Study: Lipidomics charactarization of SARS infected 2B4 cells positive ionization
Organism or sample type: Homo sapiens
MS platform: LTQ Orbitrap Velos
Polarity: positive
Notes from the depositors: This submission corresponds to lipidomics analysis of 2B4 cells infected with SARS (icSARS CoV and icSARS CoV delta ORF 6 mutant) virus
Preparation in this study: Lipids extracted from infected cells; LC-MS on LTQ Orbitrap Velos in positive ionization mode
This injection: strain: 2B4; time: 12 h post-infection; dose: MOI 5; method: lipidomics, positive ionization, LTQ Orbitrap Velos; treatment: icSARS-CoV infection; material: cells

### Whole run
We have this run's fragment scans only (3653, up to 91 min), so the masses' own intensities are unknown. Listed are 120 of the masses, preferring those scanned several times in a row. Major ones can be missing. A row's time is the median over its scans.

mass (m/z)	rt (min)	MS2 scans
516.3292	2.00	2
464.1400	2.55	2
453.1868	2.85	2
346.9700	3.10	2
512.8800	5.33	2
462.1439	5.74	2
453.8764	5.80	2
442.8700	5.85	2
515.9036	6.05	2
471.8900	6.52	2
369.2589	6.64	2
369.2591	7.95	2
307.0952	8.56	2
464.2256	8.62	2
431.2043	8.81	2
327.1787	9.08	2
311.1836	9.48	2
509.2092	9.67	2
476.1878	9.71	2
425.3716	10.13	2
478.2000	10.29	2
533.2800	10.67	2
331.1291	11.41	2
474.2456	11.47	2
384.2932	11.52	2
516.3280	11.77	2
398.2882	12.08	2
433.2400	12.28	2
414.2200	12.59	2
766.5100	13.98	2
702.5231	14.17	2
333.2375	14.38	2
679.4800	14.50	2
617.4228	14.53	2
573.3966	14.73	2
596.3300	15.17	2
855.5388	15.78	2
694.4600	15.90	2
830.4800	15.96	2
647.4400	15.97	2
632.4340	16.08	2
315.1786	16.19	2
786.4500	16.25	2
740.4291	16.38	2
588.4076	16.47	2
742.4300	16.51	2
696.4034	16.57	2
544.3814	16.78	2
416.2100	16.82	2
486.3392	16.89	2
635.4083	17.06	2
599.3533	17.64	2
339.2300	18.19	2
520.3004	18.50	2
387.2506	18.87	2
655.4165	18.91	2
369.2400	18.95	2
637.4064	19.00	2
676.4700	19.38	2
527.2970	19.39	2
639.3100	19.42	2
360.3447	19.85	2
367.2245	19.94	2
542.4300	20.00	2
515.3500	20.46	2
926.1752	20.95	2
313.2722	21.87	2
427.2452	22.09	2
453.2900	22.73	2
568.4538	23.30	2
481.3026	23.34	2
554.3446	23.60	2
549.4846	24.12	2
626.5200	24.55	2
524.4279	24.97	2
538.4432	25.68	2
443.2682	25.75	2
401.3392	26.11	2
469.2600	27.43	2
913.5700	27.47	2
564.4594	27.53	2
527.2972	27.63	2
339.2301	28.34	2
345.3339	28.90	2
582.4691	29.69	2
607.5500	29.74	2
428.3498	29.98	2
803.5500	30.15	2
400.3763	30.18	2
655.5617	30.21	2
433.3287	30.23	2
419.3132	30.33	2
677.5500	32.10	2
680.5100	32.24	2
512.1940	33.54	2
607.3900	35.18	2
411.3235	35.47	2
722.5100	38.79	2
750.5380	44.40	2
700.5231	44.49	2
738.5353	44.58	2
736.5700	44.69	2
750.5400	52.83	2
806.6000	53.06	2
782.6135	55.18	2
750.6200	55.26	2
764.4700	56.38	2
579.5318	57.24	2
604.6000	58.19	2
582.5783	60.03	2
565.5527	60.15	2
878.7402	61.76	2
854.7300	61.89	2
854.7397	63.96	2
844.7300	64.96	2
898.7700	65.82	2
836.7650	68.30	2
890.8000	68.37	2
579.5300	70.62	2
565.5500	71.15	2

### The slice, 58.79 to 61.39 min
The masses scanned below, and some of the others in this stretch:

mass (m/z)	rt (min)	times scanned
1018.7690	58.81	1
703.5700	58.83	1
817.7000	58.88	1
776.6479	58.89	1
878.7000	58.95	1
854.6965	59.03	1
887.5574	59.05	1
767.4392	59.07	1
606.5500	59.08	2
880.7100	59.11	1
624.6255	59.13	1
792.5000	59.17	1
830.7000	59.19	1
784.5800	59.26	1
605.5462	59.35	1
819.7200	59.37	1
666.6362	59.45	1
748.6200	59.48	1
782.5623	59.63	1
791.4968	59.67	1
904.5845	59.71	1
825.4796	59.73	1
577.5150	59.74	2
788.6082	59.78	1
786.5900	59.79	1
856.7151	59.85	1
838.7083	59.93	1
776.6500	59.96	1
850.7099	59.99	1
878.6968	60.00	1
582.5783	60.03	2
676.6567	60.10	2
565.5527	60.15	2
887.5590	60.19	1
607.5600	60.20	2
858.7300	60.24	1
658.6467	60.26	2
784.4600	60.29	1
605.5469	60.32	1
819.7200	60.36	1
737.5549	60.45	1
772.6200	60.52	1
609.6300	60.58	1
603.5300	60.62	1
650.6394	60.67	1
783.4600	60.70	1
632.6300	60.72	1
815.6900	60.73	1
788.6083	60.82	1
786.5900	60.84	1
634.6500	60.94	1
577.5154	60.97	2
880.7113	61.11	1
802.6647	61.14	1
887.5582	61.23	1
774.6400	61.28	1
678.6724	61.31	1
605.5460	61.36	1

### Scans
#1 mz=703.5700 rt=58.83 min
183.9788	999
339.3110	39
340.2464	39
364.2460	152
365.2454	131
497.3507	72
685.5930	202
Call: Tentative formulas, best first: C39H80N2O6P+, score 0.67. The first would be C39H79N2O6P as [M+H]+. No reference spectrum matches.

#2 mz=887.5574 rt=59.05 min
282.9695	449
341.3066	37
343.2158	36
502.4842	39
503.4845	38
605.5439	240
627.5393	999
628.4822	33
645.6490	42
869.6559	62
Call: Best ion formula, uncertain: C47H84O13P+. A better scan would help confirm this.

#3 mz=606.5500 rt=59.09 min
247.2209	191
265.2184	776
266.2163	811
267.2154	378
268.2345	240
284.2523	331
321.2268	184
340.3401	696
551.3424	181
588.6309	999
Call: Best ion formula, uncertain: C39H73O4+. The selected precursor is its M+1 isotope peak.

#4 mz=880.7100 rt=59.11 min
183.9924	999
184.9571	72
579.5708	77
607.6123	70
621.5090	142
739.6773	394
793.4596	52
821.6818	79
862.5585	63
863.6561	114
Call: Best ion formula, uncertain: C52H99NO7P+.

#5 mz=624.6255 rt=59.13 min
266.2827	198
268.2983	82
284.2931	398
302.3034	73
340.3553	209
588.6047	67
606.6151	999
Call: [M+H]+ of Cer 40:0;O2, C40H81NO3; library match, given at the level the spectrum supports.
Assigned peaks:
- m/z 266.2827 C18H36N+
- m/z 268.2983 C18H38N+
- m/z 284.2931 C18H38NO+
- m/z 302.3034 C18H40NO2+
- m/z 340.3553 C22H46NO+
- m/z 588.6047 C40H78NO+ (loss of 2 H2O)
- m/z 606.6151 C40H80NO2+ (loss of H2O)

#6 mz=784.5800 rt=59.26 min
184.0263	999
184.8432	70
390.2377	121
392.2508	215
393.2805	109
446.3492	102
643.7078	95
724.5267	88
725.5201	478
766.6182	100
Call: Best ion formula, uncertain: C44H83NO8P+. Much of the strong signal is not assigned to this ion.

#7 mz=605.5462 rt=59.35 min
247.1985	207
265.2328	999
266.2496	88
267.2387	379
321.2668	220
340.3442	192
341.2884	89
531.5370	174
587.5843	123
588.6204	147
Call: Ion formula C39H73O4+; adduct and structure open. A better scan would help confirm this.

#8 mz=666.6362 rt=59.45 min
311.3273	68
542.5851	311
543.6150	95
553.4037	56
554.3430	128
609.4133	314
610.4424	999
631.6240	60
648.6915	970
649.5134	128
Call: Best ion formula, uncertain: C42H84NO4+. A better scan would help confirm this. Much of the strong signal is not assigned to this ion.

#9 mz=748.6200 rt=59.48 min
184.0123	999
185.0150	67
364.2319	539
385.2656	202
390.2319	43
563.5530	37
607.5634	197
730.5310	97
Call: Tentative formulas, best first: C42H87NO7P+, score 0.10. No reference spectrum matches.

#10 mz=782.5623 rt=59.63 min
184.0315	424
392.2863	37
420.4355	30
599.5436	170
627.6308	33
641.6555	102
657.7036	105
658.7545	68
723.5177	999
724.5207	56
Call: Best ion formula, uncertain: C42H82NNaO8P+. A better scan would help confirm this.

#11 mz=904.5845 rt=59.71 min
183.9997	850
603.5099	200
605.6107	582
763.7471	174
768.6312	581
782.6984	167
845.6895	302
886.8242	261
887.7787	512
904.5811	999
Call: Best ion formula, uncertain: C47H87NO13P+. Confidence 0.58.
Assigned peaks:
- m/z 183.9997 C3H7NO6P+
- m/z 603.5099 C35H72O5P+
- m/z 768.6312 C45H86NO8+
- m/z 904.5811 C47H87NO13P+ precursor

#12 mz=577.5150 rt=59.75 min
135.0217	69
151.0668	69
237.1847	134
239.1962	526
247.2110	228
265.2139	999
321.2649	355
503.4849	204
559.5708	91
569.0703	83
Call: Best ion formula, uncertain: C37H69O4+.

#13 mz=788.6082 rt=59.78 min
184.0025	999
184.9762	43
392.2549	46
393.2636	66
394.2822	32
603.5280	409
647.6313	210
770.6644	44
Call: Best ion formula, uncertain: C44H87NO8P+. A better scan would help confirm this.

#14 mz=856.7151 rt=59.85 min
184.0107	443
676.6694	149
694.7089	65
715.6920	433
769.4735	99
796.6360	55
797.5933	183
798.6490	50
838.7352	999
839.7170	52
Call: Best ion formula, uncertain: C50H98NO9+. A better scan would help confirm this. Much of the strong signal is not assigned to this ion.

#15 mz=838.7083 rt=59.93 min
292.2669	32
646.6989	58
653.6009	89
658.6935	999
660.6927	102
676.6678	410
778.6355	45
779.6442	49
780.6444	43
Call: Ion formula C50H96NO8+; adduct and structure open. Confidence 0.96. Likely class: Sphingolipids. A better scan would help confirm this.

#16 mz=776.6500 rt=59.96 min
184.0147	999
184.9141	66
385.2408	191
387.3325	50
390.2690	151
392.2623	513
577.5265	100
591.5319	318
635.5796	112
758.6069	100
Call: A weak lead: PC O-36:0, C44H90NO7P, [M+H]+. A better scan would help confirm this. Confidence 0.58.
Assigned peaks:
- m/z 184.0147 C7H7NO3P+
- m/z 577.5265 C34H74O4P+

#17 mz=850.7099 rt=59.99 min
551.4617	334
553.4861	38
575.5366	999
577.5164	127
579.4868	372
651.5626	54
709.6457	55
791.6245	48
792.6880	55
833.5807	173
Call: Best ion formula, uncertain: C51H96NO8+.
Assigned peaks:
- m/z 575.5366 C38H71O3+
- m/z 577.5164 C37H69O4+
- m/z 709.6457 C48H85O3+

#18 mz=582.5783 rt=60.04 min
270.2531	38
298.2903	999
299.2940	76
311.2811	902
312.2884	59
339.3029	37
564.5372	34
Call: Ion formula C37H76NO3+; adduct and structure open. A better scan would help confirm this.

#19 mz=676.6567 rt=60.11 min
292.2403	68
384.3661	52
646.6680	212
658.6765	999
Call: Best ion formula, uncertain: C44H86NO3+. Much of the strong signal is not assigned to this ion.

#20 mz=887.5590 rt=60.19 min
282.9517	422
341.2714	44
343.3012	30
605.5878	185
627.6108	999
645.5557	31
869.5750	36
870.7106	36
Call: Best ion formula, uncertain: C47H84O13P+. A better scan would help confirm this.

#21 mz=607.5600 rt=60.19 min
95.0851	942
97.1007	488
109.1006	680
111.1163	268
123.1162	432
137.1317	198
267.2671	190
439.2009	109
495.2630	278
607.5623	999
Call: Ion formula C39H75O4+; adduct and structure open. Confidence 1.00. Likely class: Glycerolipids.
Assigned peaks:
- m/z 95.0851 C7H11+
- m/z 97.1007 C7H13+
- m/z 109.1006 C8H13+
- m/z 111.1163 C8H15+
- m/z 123.1162 C9H15+
- m/z 137.1317 C10H17+
- m/z 267.2671 C18H35O+
- m/z 607.5623 C39H75O4+ precursor

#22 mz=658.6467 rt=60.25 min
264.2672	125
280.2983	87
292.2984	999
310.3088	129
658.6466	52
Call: Ion formula C44H84NO2+; adduct and structure open. Confidence 1.00. Likely class: Sphingolipids.
Assigned peaks:
- m/z 264.2672 C18H34N+
- m/z 280.2983 C19H38N+
- m/z 292.2984 C20H38N+
- m/z 310.3088 C20H40NO+
- m/z 658.6466 C44H84NO2+ precursor

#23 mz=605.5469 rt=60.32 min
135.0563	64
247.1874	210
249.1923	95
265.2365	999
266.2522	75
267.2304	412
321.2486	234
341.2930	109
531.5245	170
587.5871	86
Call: Ion formula C39H73O4+; adduct and structure open. A better scan would help confirm this.

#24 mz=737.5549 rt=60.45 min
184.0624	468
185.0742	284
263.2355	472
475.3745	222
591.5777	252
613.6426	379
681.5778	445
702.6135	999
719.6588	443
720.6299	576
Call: Best ion formula, uncertain: C42H78N2O6P+. A better scan would help confirm this.

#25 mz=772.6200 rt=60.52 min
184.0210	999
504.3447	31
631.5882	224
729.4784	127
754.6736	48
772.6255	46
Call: Best ion formula, uncertain: C44H87NO7P+. A better scan would help confirm this. Much of the strong signal is not assigned to this ion.

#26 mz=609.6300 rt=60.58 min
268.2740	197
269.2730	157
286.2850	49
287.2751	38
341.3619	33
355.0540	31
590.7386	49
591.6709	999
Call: Reads as inorganic or metal-containing ion. A better scan would help confirm this. Confidence 0.78.

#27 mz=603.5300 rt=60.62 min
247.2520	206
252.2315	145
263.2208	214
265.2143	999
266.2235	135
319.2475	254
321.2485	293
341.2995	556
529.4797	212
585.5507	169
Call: Best ion formula, uncertain: C39H71O4+.

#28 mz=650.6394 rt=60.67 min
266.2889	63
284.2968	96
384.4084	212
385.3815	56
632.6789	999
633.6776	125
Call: Best ion formula, uncertain: C42H84NO3+. A better scan would help confirm this.

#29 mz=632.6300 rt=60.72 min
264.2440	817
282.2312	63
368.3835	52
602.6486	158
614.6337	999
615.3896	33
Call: Ion formula C42H82NO2+; adduct and structure open. A better scan would help confirm this. Much of the strong signal is not assigned to this ion.

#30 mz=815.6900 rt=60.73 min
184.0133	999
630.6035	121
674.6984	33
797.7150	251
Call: Best ion formula, uncertain: C47H96N2O6P+.

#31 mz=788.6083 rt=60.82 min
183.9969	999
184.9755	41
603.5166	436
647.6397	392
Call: Best ion formula, uncertain: C44H87NO8P+. A better scan would help confirm this. Much of the strong signal is not assigned to this ion.

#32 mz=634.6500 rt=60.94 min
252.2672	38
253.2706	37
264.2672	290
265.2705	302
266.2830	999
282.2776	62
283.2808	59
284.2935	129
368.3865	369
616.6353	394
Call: Reads as inorganic or metal-containing ion. A better scan would help confirm this. Confidence 0.58.

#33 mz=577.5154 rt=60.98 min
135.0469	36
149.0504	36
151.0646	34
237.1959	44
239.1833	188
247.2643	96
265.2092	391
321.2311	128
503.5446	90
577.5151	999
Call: Ion formula C37H69O4+; adduct and structure open. A better scan would help confirm this.

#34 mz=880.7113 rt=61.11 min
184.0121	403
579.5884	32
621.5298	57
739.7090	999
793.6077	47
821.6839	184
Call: Best ion formula, uncertain: C52H99NO7P+. Confidence 0.51.
Assigned peaks:
- m/z 793.6077 C47H86O7P+ (loss of C5H13N)

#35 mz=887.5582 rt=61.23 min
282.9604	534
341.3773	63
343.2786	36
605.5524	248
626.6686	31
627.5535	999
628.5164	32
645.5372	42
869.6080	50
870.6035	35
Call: Best ion formula, uncertain: C45H85NaO13P+. A better scan would help confirm this. Confidence 0.68.
Assigned peaks:
- m/z 341.3773 C23H49O+
- m/z 627.5535 C38H75O6+
- m/z 645.5372 C39H74NaO5+

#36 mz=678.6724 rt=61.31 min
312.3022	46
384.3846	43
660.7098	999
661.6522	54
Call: Ion formula C44H88NO3+; adduct and structure open. A better scan would help confirm this. Much of the strong signal is not assigned to this ion.

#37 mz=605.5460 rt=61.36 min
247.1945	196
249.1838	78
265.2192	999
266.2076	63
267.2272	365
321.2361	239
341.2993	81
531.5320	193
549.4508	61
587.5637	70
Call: Ion formula C39H73O4+; adduct and structure open. A better scan would help confirm this.

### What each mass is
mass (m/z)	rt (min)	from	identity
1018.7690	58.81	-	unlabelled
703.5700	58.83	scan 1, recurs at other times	unlabelled (perhaps background, or a peak's tail)
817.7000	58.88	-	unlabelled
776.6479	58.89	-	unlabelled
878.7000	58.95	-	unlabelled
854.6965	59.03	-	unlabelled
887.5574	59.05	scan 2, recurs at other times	tentatively C47H84O13P+ (perhaps background, or a peak's tail)
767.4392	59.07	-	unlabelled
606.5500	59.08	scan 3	perhaps an isotope peak of C39H73O4+
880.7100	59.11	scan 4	tentatively C52H99NO7P+
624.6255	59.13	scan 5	putatively Cer 40:0;O2, C40H81NO3 [M+H]+
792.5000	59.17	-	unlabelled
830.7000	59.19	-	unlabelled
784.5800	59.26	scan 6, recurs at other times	tentatively C44H83NO8P+ (the spectrum may be mixed) (perhaps background, or a peak's tail)
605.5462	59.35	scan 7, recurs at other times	probably C39H73O4+ (perhaps background, or a peak's tail)
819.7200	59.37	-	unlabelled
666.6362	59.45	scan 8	tentatively C42H84NO4+ (the spectrum may be mixed)
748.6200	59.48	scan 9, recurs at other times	unlabelled (perhaps background, or a peak's tail)
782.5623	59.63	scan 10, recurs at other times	tentatively C42H82NNaO8P+ (perhaps background, or a peak's tail)
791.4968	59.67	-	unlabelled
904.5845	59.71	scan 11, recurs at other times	tentatively C47H87NO13P+ (perhaps background, or a peak's tail)
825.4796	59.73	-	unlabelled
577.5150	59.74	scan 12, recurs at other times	tentatively C37H69O4+ (perhaps background, or a peak's tail)
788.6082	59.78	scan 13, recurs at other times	tentatively C44H87NO8P+ (perhaps background, or a peak's tail)
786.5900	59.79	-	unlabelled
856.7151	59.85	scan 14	tentatively C50H98NO9+ (the spectrum may be mixed)
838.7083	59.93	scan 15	probably C50H96NO8+
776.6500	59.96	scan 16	tentatively PC O-36:0, C44H90NO7P [M+H]+
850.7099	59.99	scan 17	tentatively C51H96NO8+
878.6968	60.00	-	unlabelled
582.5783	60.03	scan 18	probably C37H76NO3+
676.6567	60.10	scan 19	tentatively C44H86NO3+ (the spectrum may be mixed)
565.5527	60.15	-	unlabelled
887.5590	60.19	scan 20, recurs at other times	tentatively C47H84O13P+ (perhaps background, or a peak's tail)
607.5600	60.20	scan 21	C39H75O4+
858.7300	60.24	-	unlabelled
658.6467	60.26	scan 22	C44H84NO2+
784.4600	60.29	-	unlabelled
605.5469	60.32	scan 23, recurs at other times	probably C39H73O4+ (perhaps background, or a peak's tail)
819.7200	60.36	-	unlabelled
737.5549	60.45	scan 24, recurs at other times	tentatively C42H78N2O6P+ (perhaps background, or a peak's tail)
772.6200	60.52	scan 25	tentatively C44H87NO7P+ (the spectrum may be mixed)
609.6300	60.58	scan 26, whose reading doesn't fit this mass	unlabelled
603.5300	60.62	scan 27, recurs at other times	tentatively C39H71O4+ (perhaps background, or a peak's tail)
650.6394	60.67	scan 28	tentatively C42H84NO3+
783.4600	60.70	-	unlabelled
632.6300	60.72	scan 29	probably C42H82NO2+ (the spectrum may be mixed)
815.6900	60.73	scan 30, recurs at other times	tentatively C47H96N2O6P+ (perhaps background, or a peak's tail)
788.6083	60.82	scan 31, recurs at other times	tentatively C44H87NO8P+ (the spectrum may be mixed) (perhaps background, or a peak's tail)
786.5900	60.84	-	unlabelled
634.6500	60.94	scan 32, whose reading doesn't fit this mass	unlabelled
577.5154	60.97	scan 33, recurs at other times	probably C37H69O4+ (perhaps background, or a peak's tail)
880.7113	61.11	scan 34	tentatively C52H99NO7P+
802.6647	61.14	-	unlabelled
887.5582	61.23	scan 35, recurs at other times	tentatively C45H85NaO13P+ (perhaps background, or a peak's tail)
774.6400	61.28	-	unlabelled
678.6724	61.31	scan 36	probably C44H88NO3+ (the spectrum may be mixed)
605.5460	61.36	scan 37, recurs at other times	probably C39H73O4+ (perhaps background, or a peak's tail)